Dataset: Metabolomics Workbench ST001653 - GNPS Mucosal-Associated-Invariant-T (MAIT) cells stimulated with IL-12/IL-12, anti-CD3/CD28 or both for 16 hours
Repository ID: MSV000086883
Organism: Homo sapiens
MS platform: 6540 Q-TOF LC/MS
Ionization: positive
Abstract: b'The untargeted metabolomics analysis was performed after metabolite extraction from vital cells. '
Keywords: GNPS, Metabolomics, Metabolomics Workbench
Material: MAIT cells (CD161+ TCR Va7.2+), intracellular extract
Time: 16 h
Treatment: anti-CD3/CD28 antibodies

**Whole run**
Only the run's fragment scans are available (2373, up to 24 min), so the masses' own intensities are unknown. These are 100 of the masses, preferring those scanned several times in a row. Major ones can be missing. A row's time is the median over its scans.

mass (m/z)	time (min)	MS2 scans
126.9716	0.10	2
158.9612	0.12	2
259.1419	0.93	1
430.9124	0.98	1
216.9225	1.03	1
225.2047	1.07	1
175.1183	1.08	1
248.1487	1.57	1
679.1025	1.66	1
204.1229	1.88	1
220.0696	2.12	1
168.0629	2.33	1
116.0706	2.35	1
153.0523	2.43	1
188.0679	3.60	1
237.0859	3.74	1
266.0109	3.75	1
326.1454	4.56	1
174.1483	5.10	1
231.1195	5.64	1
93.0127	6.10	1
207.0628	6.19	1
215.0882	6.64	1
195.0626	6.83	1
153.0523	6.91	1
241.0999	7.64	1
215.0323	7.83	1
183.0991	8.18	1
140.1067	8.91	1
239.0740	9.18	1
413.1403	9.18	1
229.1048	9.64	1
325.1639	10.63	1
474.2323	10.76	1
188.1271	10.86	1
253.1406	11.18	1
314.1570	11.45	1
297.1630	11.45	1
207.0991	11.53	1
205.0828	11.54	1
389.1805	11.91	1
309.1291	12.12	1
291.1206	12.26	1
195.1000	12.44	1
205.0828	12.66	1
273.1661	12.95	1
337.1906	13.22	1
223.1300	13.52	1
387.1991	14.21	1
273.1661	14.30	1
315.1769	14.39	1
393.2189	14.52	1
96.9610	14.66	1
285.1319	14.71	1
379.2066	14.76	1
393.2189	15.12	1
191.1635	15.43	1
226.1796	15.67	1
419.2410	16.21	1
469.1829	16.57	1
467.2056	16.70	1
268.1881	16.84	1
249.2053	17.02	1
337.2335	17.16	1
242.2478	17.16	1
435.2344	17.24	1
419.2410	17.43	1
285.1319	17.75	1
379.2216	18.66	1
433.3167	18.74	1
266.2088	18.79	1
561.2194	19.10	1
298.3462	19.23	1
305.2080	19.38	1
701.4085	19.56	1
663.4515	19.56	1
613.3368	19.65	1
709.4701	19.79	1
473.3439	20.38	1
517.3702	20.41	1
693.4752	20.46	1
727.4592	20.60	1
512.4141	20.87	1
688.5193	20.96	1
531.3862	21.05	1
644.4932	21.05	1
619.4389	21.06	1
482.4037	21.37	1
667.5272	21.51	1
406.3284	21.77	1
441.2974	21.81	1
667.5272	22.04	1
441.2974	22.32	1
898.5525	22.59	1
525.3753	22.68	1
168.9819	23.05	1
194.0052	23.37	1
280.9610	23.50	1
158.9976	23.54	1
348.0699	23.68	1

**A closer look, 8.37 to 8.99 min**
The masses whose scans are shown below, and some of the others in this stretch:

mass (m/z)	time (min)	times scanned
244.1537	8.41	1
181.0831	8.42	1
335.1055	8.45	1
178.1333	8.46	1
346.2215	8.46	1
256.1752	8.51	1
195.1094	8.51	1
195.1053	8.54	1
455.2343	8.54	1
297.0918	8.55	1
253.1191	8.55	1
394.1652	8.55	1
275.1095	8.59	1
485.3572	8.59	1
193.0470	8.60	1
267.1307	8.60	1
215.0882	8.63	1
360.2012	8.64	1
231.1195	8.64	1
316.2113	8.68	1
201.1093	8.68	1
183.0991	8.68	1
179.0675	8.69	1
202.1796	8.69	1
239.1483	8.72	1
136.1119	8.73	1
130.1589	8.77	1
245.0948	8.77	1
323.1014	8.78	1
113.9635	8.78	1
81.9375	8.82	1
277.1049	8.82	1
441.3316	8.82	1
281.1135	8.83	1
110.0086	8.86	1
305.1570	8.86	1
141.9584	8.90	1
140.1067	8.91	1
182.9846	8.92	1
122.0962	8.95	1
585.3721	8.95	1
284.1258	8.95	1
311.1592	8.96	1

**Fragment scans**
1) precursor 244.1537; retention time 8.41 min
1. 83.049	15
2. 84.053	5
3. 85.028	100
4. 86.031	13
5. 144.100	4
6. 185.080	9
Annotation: [M]+ of CAR 5:1, C12H22NO4; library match, given at the level the spectrum supports. Class: acylcarnitine.
Peak assignments: 83.049 C5H7O+; 85.028 C4H5O2+; 185.080 C9H13O4+ (C3H9N lost)

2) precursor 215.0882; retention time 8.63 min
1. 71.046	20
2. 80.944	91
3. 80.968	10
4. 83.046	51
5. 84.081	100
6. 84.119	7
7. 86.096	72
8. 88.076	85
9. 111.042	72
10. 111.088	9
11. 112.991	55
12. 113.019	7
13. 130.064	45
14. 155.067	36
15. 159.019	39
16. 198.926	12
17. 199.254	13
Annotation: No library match. Formula: undetermined. Precursor loses C2H4O2 to 155.067, C5H8O4 to 83.046.

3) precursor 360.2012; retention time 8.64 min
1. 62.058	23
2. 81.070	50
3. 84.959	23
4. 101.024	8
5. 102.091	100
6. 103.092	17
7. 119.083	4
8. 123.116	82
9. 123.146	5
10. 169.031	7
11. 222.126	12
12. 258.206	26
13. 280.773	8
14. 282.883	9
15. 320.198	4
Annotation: C17H30NO7+; most likely C17H29NO7 as [M+H]+. No structure assigned.
Peak assignments: 81.070 C6H9+; 101.024 C4H5O3+; 102.091 C5H12NO+; 123.116 C9H15+; 222.126 C13H18O3+•; 258.206 C14H28NO3+
Structure candidates for C17H29NO7 [M+H]+, most likely first: CC1(C)CC(OC(=O)CC(CC(=O)O)C(=O)O)CC(C)(C)N1CCO (in silico) (0.13); something else (0.87)

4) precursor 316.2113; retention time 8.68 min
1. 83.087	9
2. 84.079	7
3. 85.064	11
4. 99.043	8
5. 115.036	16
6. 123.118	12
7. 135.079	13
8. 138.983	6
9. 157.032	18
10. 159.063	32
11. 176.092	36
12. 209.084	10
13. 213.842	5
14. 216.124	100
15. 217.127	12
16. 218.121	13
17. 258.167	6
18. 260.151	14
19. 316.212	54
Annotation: Ion formula probably C16H30NO5+. A better scan would help confirm this.

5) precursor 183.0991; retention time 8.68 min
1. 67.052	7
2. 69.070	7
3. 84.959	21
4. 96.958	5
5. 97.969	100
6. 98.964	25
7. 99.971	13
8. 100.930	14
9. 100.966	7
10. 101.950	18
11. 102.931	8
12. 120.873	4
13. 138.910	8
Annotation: Likely inorganic or metal-containing ion.

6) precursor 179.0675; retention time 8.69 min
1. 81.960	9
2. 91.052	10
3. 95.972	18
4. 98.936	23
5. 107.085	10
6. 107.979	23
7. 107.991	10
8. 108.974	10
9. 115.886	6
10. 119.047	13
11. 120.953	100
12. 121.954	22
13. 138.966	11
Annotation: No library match. Formula: undetermined. Precursor loses C2H4O2 to 119.047. Fragments with one fitting formula: 107.085 C8H11+.

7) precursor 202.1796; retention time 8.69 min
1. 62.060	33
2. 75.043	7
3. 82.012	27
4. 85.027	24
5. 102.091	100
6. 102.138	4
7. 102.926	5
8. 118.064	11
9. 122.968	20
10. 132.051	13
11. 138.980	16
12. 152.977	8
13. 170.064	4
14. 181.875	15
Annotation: Likely 4-Hydroxy-1-(2-hydroxyethyl)-2,2,6,6-tetramethylpiperidine, CC1(C)CC(O)CC(C)(C)N1CCO (C11H23NO2, [M+H]+).
Peak assignments: 62.060 C2H8NO+; 75.043 C3H7O2+; 102.091 C5H12NO+
Structure candidates for C11H23NO2 [M+H]+, most likely first: 4-Hydroxy-1-(2-hydroxyethyl)-2,2,6,6-tetramethylpiperidine, CC1(C)CC(O)CC(C)(C)N1CCO (0.83); something else (0.17)

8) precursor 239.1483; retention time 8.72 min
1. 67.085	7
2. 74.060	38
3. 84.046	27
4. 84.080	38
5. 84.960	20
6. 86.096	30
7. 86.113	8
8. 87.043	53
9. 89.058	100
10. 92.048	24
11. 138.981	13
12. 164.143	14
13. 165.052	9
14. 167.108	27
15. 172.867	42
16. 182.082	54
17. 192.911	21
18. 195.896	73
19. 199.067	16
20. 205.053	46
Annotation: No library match. Formula: undetermined. Fragments with one fitting formula: 86.096 C5H12N+, 84.080 C5H10N+, 74.060 C3H8NO+. Possible markers: 86.096 (leucine or isoleucine immonium), 84.080 (lysine or pipecolate immonium).

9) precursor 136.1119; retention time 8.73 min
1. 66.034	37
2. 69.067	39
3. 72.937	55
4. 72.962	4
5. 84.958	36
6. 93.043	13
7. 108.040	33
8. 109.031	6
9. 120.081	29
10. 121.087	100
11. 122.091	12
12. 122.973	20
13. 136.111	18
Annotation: Ion formula probably C9H14N+. Much of the strong signal is not assigned to this ion.

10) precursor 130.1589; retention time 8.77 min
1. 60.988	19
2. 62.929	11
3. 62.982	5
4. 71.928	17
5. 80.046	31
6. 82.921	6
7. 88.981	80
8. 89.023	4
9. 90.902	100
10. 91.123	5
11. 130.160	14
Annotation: Ion formula probably C8H20N+. Much of the strong signal is not assigned to this ion.

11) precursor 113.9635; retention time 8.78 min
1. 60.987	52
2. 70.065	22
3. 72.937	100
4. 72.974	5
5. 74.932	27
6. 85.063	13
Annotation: Likely inorganic or metal-containing ion.

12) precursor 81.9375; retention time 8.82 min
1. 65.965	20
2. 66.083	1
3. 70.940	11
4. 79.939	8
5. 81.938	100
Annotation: Likely inorganic or metal-containing ion.

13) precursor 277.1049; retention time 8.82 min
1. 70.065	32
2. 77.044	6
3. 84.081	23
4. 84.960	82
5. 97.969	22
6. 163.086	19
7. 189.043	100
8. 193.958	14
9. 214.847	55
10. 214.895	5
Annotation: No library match. Formula: undetermined. Fragments with one fitting formula: 84.081 C5H10N+, 70.065 C4H8N+. Possible markers: 84.081 (lysine or pipecolate immonium), 70.065 (proline immonium).

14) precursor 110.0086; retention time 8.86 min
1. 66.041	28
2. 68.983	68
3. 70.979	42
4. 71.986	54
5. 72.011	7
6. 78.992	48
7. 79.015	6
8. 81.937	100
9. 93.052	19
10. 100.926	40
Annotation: Likely inorganic or metal-containing ion.

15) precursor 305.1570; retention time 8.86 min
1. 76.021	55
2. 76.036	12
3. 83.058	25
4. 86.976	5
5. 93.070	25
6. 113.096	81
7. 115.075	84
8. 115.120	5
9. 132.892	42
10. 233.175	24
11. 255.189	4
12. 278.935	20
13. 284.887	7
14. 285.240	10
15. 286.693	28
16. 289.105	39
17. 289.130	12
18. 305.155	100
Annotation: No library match. Formula: undetermined. Fragments with one fitting formula: 115.075 C6H11O2+, 113.096 C7H13O+, 93.070 C7H9+.

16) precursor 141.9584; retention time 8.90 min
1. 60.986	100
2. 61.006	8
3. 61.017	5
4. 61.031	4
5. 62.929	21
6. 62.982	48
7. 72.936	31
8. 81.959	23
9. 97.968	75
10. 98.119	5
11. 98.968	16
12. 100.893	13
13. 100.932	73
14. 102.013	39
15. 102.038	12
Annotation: Likely inorganic or metal-containing ion.

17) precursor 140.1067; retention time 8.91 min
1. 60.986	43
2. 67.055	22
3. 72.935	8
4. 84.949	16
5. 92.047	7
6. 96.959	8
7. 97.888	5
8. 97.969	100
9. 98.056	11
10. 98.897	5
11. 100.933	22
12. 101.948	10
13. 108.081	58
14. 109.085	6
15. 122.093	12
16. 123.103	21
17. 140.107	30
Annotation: Ion formula probably C8H14NO+. Much of the strong signal is not assigned to this ion.

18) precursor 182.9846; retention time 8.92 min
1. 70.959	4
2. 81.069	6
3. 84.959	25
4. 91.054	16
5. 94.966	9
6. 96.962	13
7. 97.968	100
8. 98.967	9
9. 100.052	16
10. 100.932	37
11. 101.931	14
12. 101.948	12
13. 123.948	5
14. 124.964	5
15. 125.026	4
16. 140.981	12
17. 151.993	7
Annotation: Likely inorganic or metal-containing ion.

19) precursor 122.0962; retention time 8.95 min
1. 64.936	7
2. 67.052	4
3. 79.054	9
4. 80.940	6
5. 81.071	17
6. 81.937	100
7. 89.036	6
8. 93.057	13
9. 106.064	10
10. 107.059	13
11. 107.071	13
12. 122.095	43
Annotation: Ion formula probably C8H12N+. A better scan would help confirm this. Much of the strong signal is not assigned to this ion.

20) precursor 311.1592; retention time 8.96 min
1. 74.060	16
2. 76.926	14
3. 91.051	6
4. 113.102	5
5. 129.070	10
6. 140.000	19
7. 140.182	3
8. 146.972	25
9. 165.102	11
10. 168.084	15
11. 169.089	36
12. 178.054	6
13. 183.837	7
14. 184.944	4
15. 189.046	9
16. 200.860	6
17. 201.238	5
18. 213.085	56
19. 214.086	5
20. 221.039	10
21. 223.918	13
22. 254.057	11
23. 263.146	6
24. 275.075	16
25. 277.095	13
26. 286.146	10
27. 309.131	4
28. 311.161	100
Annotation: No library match. Formula: undetermined. Precursor loses C6H10O4 to 165.102. Fragments with one fitting formula: 129.070 C10H9+, 74.060 C3H8NO+.

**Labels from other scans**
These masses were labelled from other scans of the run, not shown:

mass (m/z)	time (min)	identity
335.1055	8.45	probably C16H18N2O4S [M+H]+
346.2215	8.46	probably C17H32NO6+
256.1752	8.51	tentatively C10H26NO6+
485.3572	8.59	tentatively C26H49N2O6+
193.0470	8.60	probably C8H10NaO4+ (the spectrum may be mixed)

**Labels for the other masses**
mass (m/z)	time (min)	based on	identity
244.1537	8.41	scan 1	putatively CAR 5:1, C12H22NO4 [M]+
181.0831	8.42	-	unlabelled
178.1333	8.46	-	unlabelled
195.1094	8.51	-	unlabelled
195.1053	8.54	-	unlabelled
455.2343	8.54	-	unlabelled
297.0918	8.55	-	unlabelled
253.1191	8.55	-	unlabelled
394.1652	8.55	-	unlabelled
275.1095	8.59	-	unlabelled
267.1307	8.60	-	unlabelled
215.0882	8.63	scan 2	unlabelled
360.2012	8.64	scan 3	probably C17H29NO7 [M+H]+
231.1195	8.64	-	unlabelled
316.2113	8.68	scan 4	tentatively C16H30NO5+
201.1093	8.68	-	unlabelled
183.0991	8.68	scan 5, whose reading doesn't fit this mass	unlabelled
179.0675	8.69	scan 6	unlabelled
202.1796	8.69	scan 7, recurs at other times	likely 4-Hydroxy-1-(2-hydroxyethyl)-2,2,6,6-tetramethylpiperidine, C11H23NO2 [M+H]+, usually a lab contaminant (perhaps background, or a peak's tail)
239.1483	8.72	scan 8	unlabelled
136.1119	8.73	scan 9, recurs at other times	tentatively C9H14N+ (the spectrum may be mixed) (perhaps background, or a peak's tail)
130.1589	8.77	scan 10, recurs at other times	tentatively C8H20N+ (the spectrum may be mixed) (perhaps background, or a peak's tail)
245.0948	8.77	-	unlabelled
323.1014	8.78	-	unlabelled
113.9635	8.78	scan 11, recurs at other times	probably an inorganic or metal-containing ion (perhaps background, or a peak's tail)
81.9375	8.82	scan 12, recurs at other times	probably an inorganic or metal-containing ion (perhaps background, or a peak's tail)
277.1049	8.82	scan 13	unlabelled
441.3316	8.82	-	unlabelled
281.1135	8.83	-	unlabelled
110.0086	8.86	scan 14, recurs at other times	probably an inorganic or metal-containing ion (perhaps background, or a peak's tail)
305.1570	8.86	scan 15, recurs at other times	unlabelled (perhaps background, or a peak's tail)
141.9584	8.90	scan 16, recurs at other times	probably an inorganic or metal-containing ion (perhaps background, or a peak's tail)
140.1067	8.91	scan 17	tentatively C8H14NO+ (the spectrum may be mixed)
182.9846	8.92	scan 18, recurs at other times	probably an inorganic or metal-containing ion (perhaps background, or a peak's tail)
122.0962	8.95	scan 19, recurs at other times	tentatively C8H12N+ (the spectrum may be mixed) (perhaps background, or a peak's tail)
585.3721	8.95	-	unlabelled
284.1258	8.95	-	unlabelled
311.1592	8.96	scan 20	unlabelled